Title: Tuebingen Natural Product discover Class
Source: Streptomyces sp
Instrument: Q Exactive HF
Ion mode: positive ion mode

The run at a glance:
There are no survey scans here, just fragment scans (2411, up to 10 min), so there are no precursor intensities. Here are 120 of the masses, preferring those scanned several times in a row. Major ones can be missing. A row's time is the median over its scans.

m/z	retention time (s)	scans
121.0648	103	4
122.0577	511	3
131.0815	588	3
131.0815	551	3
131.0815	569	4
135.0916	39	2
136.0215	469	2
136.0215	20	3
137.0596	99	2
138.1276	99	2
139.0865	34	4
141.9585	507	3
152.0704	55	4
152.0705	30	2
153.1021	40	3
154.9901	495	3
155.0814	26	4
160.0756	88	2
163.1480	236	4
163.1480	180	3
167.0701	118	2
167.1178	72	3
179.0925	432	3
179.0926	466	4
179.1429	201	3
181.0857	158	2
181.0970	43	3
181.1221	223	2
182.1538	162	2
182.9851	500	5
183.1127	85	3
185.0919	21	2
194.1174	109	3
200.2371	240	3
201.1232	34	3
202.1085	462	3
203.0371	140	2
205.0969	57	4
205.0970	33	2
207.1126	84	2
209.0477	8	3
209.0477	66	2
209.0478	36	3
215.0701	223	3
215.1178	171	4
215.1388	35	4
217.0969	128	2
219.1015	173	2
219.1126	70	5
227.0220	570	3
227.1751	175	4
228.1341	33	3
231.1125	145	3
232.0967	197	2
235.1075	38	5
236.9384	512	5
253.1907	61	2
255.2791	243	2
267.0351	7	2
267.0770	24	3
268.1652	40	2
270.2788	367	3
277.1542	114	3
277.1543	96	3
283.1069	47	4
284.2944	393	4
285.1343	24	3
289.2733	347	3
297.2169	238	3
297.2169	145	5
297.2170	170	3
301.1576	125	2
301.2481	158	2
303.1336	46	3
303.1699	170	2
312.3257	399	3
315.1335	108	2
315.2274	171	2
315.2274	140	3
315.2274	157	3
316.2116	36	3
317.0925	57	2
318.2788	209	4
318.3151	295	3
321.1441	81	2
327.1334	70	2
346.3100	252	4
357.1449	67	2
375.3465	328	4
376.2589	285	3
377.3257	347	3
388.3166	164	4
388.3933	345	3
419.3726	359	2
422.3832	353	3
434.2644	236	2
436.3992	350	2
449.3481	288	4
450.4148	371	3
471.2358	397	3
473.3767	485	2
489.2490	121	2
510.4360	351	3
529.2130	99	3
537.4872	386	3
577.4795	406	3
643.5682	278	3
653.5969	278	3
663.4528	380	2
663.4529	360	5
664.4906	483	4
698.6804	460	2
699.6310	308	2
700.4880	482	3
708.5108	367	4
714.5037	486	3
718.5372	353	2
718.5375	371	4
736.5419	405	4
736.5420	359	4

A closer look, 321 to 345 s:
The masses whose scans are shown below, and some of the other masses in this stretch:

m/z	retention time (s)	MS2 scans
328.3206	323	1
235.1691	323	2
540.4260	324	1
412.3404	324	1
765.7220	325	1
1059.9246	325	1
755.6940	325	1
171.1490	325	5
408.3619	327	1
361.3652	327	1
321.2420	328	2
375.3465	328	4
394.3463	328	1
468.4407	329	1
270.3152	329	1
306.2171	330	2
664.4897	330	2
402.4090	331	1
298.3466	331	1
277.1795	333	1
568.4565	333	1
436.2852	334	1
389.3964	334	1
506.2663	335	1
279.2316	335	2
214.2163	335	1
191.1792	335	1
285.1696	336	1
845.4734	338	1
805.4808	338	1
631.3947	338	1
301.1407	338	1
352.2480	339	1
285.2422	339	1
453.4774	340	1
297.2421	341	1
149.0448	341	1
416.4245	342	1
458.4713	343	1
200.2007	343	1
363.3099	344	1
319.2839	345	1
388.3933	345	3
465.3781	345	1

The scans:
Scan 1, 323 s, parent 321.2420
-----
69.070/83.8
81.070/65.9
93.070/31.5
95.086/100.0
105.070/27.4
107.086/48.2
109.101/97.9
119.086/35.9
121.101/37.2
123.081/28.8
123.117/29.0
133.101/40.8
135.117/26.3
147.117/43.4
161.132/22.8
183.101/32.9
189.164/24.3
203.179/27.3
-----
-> Ion formula C20H33O3+; adduct and structure open.
Peak assignments:
  69.070 = C5H9+
  81.070 = C6H9+
  93.070 = C7H9+
  95.086 = C7H11+
  105.070 = C8H9+
  107.086 = C8H11+
  109.101 = C8H13+
  119.086 = C9H11+
  121.101 = C9H13+
  123.081 = C8H11O+
  123.117 = C9H15+
  133.101 = C10H13+
  135.117 = C10H15+
  147.117 = C11H15+
  161.132 = C12H17+
  183.101 = C10H15O3+
  189.164 = C14H21+
  203.179 = C15H23+

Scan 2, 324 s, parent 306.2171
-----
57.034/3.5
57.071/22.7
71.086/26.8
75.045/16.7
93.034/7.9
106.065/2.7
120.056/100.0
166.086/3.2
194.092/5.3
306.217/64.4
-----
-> Likely formula C17H27N3O2 ([M+H]+, ion C17H28N3O2+). Likely class: Benzotriazoles.
Peak assignments:
  57.071 = C4H9+
  71.086 = C5H11+
  75.045 = C3H7O2+
  93.034 = C6H5O+
  120.056 = C6H6N3+
  194.092 = C9H12N3O2+
  306.217 = precursor
Ranked candidates for C17H27N3O2 [M+H]+:
  CCCCC(CC)COCC(O)Cn1nnc2ccccc21 (in silico): 0.15
  other: 0.85

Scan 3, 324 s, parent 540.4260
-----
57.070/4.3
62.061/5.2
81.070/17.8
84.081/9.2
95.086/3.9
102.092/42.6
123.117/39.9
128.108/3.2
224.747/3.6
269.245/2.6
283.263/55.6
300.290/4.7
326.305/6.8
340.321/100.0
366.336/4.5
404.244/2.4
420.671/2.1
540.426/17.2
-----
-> Likely formula C31H57NO6 ([M+H]+, ion C31H58NO6+).
Peak assignments:
  57.070 = C4H9+
  62.061 = C2H8NO+
  81.070 = C6H9+
  84.081 = C5H10N+
  102.092 = C5H12NO+
  123.117 = C9H15+
  283.263 = C18H35O2+
  300.290 = C18H38NO2+
  326.305 = C20H40NO2+
  340.321 = C21H42NO2+
  366.336 = C23H44NO2+
  540.426 = precursor
Ranked candidates for C31H57NO6 [M+H]+:
  CCCCCCCCCCCCCCCC(=O)OCCN1C(C)(C)CC(OC(=O)CCC(=O)O)CC1(C)C (in silico): 0.23
  other: 0.77

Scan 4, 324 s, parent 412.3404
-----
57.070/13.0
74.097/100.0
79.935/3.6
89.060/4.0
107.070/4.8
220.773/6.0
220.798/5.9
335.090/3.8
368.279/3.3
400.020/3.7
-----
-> Tentative composition C24H46NO4+. This scan alone may not settle the call.
Peak assignments:
  57.070 = C4H9+
  74.097 = C4H12N+
  107.070 = C4H11O3+

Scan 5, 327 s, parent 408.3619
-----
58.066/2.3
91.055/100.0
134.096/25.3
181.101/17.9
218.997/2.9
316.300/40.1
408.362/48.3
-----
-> Likely formula C29H46N ([M]+, ion C29H46N+).
Peak assignments:
  91.055 = C7H7+
  134.096 = C9H12N+
  181.101 = C14H13+
  316.300 = C22H38N+ (loss of C7H8)
  408.362 = precursor
Ranked candidates for C29H46N [M]+:
  CCCCCCCCCCCCCC[N+](C)(Cc1ccccc1)Cc1ccccc1 (in silico): 0.17
  other: 0.83

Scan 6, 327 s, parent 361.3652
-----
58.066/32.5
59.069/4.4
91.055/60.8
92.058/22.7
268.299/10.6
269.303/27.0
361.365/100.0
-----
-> [M]+ of C25H46N: Cetalkonium, CCCCCCCCCCCCCCCC[N+](C)(C)Cc1ccccc1, or an isomer much like it. Likely class: Benzene and substituted derivatives. The selected precursor is its M+1 isotope peak.

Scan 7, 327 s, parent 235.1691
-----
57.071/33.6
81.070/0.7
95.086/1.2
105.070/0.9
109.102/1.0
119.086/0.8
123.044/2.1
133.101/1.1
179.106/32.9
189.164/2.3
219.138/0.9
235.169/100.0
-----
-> [M+H]+ of C15H22O2; a weak lead is 3,5-Ditert-butyl-4-hydroxybenzaldehyde, CC(C)(C)c1cc(C=O)cc(C(C)(C)C)c1O or something close to it.
Peak assignments:
  57.071 = C4H9+
  123.044 = C7H7O2+
  179.106 = C11H15O2+ (loss of C4H8)
  189.164 = C14H21+ (loss of CH2O2)
  235.169 = precursor
Ranked candidates for C15H22O2 [M+H]+:
  3,5-Ditert-butyl-4-hydroxybenzaldehyde, CC(C)(C)c1cc(C=O)cc(C(C)(C)C)c1O: 0.44
  3,5-Di-tert-butylsalicylaldehyde, CC(C)(C)c1cc(C=O)c(O)c(C(C)(C)C)c1: 0.06
  other: 0.50

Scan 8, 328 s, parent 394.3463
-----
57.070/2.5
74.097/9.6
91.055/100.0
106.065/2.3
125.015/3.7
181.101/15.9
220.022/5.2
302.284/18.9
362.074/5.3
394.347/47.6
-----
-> Ion formula C28H44N+; adduct and structure open. Likely class: Benzene and substituted derivatives.
Peak assignments:
  74.097 = C4H12N+
  91.055 = C7H7+
  181.101 = C14H13+
  302.284 = C21H36N+ (loss of C7H8)
  394.347 = precursor
Ranked candidates for C28H43N [M+H]+:
  N,N-dibenzyltetradecan-1-amine, CCCCCCCCCCCCCCN(Cc1ccccc1)Cc1ccccc1: 0.12
  other: 0.88

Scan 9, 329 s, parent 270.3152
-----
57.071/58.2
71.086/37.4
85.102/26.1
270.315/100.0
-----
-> Ion formula C18H40N+; adduct and structure open. Likely class: Organonitrogen compounds.
Peak assignments:
  57.071 = C4H9+
  71.086 = C5H11+
  85.102 = C6H13+
  270.315 = precursor

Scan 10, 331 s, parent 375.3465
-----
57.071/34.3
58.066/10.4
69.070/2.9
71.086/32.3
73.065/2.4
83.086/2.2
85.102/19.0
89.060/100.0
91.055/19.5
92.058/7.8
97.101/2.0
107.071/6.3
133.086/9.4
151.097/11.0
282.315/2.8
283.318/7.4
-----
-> [M+H]+ of C22H46O4; a weak lead is 1-[2-[2-(2-butoxyethoxy)ethoxy]ethoxy]dodecane, CCCCCCCCCCCCOCCOCCOCCOCCCC or something close to it. Likely class: Organooxygen compounds.
Peak assignments:
  57.071 = C4H9+
  71.086 = C5H11+
  85.102 = C6H13+
  91.055 = C7H7+
  107.071 = C4H11O3+
  151.097 = C6H15O4+
Ranked candidates for C22H46O4 [M+H]+:
  1-[2-[2-(2-butoxyethoxy)ethoxy]ethoxy]dodecane, CCCCCCCCCCCCOCCOCCOCCOCCCC: 0.36
  2-[2-(2-hexadecoxyethoxy)ethoxy]ethanol, CCCCCCCCCCCCCCCCOCCOCCOCCO: 0.09
  other: 0.55

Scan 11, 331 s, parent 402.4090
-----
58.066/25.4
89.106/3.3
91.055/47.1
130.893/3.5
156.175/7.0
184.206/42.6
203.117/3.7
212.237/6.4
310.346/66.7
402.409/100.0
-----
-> Ion formula C28H52N+; adduct and structure open. Likely class: Benzene and substituted derivatives.
Peak assignments:
  58.066 = C3H8N+
  91.055 = C7H7+
  156.175 = C10H22N+
  184.206 = C12H26N+
  212.237 = C14H30N+
  310.346 = C21H44N+ (loss of C7H8)
  402.409 = precursor

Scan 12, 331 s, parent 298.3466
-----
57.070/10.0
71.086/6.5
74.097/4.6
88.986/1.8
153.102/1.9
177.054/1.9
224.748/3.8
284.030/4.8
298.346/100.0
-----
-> Ion formula C20H44N+; adduct and structure open.
Peak assignments:
  57.070 = C4H9+
  71.086 = C5H11+
  74.097 = C4H12N+
  298.346 = precursor

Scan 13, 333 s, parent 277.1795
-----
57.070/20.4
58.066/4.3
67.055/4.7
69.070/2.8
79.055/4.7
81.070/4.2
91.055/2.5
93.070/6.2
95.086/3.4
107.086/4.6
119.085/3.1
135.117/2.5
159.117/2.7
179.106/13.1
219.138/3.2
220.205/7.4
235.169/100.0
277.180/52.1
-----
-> Ion formula C17H25O3+; adduct and structure open.
Peak assignments:
  57.070 = C4H9+
  67.055 = C5H7+
  79.055 = C6H7+
  81.070 = C6H9+
  93.070 = C7H9+
  107.086 = C8H11+
  179.106 = C11H15O2+ (loss of C6H10O)
  235.169 = C15H23O2+ (loss of C2H2O)
  277.180 = precursor

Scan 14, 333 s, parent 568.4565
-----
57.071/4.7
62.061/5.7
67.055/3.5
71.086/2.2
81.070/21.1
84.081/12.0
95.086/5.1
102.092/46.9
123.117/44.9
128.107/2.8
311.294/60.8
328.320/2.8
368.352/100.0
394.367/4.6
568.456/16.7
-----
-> Ion formula C33H62NO6+; adduct and structure open. Likely class: Fatty Acyls.
Peak assignments:
  57.071 = C4H9+
  62.061 = C2H8NO+
  81.070 = C6H9+
  84.081 = C5H10N+
  95.086 = C7H11+
  102.092 = C5H12NO+
  123.117 = C9H15+
  311.294 = C20H39O2+
  368.352 = C23H46NO2+
  394.367 = C25H48NO2+
  568.456 = precursor

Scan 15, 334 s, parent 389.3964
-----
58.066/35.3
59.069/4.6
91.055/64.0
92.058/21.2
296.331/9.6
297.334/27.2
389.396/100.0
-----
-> [M]+ of C27H50N; a weak lead is N-Benzyldimethylstearyl ammonium, CCCCCCCCCCCCCCCCCC[N+](C)(C)Cc1ccccc1 or something close to it. The selected precursor is its M+1 isotope peak.

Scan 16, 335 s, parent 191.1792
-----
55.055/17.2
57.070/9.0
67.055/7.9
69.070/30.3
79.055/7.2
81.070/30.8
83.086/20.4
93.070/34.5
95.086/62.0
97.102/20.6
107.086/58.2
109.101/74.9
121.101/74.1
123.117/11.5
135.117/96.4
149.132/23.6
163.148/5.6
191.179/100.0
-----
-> Ion formula C14H23+; adduct and structure open.
Peak assignments:
  55.055 = C4H7+
  57.070 = C4H9+
  67.055 = C5H7+
  69.070 = C5H9+
  79.055 = C6H7+
  81.070 = C6H9+
  83.086 = C6H11+
  93.070 = C7H9+ (loss of C7H14)
  95.086 = C7H11+ (loss of C7H12)
  97.102 = C7H13+ (loss of C7H10)
  107.086 = C8H11+ (loss of C6H12)
  109.101 = C8H13+ (loss of C6H10)
  121.101 = C9H13+ (loss of C5H10)
  123.117 = C9H15+ (loss of C5H8)
  135.117 = C10H15+ (loss of C4H8)
  149.132 = C11H17+ (loss of C3H6)
  163.148 = C12H19+ (loss of C2H4)
  191.179 = precursor

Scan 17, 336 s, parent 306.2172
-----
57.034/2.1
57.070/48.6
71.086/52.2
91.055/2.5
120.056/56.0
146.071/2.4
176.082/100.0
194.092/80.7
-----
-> Formula candidates: C17H28N3O2+ 0.84. If right, neutral C17H27N3O2, [M+H]+. Assuming C17H28N3O2+: fragments: 194.092 C9H12N3O2+, 176.082 C9H10N3O+, 120.056 C6H6N3+, 71.086 C5H11+, 57.070 C4H9+. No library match.

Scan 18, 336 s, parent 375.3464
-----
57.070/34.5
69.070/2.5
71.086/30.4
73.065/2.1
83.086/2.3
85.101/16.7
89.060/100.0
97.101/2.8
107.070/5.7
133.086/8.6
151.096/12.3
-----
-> [M+H]+ of C22H46O4; a weak lead is 1-[2-[2-(2-butoxyethoxy)ethoxy]ethoxy]dodecane, CCCCCCCCCCCCOCCOCCOCCOCCCC or something close to it. Likely class: Organooxygen compounds.
Peak assignments:
  57.070 = C4H9+
  71.086 = C5H11+
  85.101 = C6H13+
  107.070 = C4H11O3+
  151.096 = C6H15O4+
Ranked candidates for C22H46O4 [M+H]+:
  1-[2-[2-(2-butoxyethoxy)ethoxy]ethoxy]dodecane, CCCCCCCCCCCCOCCOCCOCCOCCCC: 0.37
  2-[2-(2-hexadecoxyethoxy)ethoxy]ethanol, CCCCCCCCCCCCCCCCOCCOCCOCCO: 0.09
  other: 0.54

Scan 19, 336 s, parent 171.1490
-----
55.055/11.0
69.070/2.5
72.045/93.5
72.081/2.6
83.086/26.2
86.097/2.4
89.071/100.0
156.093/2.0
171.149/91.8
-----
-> Likely formula C9H18N2O ([M+H]+, ion C9H19N2O+).
Peak assignments:
  55.055 = C4H7+
  72.045 = C3H6NO+ (loss of C6H13N)
  83.086 = C6H11+ (loss of C3H8N2O)
  89.071 = C3H9N2O+ (loss of C6H10)
  171.149 = precursor
Ranked candidates for C9H18N2O [M+H]+:
  3-Cyclohexyl-1,1-dimethylurea, CN(C)C(=O)NC1CCCCC1: 0.28
  other: 0.72

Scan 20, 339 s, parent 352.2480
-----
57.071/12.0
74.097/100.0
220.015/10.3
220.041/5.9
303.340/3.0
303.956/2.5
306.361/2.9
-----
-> Ion formula C20H34NO4+; adduct and structure open.
Peak assignments:
  57.071 = C4H9+
  74.097 = C4H12N+

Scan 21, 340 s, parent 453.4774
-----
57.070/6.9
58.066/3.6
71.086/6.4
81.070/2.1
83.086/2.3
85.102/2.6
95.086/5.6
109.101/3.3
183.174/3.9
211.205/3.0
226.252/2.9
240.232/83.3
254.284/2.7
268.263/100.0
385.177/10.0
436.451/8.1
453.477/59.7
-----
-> Likely formula C29H60N2O ([M+H]+, ion C29H61N2O+). Likely class: Fatty Acyls.
Peak assignments:
  57.070 = C4H9+
  71.086 = C5H11+
  95.086 = C7H11+
  240.232 = C15H30NO+
  268.263 = C17H34NO+
  436.451 = C29H58NO+ (loss of NH3)
  453.477 = precursor

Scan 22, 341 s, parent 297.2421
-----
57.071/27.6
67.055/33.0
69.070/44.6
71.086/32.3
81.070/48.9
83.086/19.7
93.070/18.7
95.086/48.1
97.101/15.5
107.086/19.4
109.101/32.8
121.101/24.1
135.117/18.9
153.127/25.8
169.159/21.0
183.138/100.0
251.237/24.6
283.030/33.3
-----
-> Ion formula C18H33O3+; adduct and structure open.
Peak assignments:
  57.071 = C4H9+
  67.055 = C5H7+
  69.070 = C5H9+
  71.086 = C5H11+
  81.070 = C6H9+
  83.086 = C6H11+
  93.070 = C7H9+
  95.086 = C7H11+
  97.101 = C7H13+
  107.086 = C8H11+
  109.101 = C8H13+
  121.101 = C9H13+
  135.117 = C10H15+
  153.127 = C10H17O+
  169.159 = C11H21O+
  183.138 = C11H19O2+
  251.237 = C17H31O+ (loss of CH2O2)

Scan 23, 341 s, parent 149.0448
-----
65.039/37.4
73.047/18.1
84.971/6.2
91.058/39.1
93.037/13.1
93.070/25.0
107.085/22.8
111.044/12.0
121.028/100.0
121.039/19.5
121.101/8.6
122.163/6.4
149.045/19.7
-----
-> Low-mass fragments fit 121.039 C6H5N2O+, 111.044 C6H7O2+. No confident formula. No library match.

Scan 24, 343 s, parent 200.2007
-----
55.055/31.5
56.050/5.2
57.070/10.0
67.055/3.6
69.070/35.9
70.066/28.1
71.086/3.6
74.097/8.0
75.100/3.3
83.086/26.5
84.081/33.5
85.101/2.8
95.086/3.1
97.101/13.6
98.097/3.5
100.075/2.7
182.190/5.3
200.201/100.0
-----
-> Likely formula C12H25NO ([M+H]+, ion C12H26NO+).
Peak assignments:
  55.055 = C4H7+
  56.050 = C3H6N+
  57.070 = C4H9+
  67.055 = C5H7+
  69.070 = C5H9+
  70.066 = C4H8N+
  71.086 = C5H11+
  74.097 = C4H12N+
  83.086 = C6H11+
  84.081 = C5H10N+
  85.101 = C6H13+
  95.086 = C7H11+
  97.101 = C7H13+
  98.097 = C6H12N+
  100.075 = C5H10NO+
  182.190 = C12H24N+ (loss of H2O)
  200.201 = precursor

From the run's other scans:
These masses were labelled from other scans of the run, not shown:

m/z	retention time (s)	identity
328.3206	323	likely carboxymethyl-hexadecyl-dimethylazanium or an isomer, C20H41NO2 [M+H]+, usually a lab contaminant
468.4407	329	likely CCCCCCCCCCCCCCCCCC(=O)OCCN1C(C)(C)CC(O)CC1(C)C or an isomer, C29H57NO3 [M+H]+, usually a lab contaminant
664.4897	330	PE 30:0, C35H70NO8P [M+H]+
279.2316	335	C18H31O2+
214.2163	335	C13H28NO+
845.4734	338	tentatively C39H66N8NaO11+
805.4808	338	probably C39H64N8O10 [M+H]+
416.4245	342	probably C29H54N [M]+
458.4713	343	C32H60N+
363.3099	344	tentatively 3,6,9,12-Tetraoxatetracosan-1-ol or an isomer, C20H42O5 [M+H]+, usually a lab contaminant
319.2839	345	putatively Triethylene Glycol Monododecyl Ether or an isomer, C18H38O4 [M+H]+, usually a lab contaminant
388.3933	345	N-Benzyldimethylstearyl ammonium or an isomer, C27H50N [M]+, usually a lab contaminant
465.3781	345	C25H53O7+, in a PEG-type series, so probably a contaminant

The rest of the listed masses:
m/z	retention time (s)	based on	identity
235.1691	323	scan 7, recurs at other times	tentatively 3,5-Ditert-butyl-4-hydroxybenzaldehyde or an isomer, C15H22O2 [M+H]+, usually a lab contaminant (perhaps background, or a peak's tail)
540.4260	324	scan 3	probably C31H57NO6 [M+H]+
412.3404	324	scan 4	tentatively C24H46NO4+
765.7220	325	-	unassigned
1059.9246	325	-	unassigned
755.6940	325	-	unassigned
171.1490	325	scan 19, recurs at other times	probably C9H18N2O [M+H]+ (perhaps background, or a peak's tail)
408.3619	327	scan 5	probably C29H46N [M]+
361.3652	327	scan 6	perhaps an isotope peak of C25H46N+
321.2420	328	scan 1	C20H33O3+
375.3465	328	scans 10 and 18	tentatively 1-[2-[2-(2-butoxyethoxy)ethoxy]ethoxy]dodecane or an isomer, C22H46O4 [M+H]+, usually a lab contaminant
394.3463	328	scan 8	C28H44N+
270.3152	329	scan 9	C18H40N+
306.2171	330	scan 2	probably C17H27N3O2 [M+H]+
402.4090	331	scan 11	C28H52N+
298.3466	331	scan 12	C20H44N+
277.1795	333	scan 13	C17H25O3+
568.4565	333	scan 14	C33H62NO6+
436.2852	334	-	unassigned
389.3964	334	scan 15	perhaps an isotope peak of C27H50N+
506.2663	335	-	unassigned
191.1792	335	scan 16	C14H23+
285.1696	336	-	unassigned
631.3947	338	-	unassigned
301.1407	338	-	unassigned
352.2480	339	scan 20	C20H34NO4+
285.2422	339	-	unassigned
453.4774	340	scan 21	probably C29H60N2O [M+H]+
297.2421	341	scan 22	C18H33O3+
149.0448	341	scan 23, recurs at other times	unassigned (perhaps background, or a peak's tail)
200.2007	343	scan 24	probably C12H25NO [M+H]+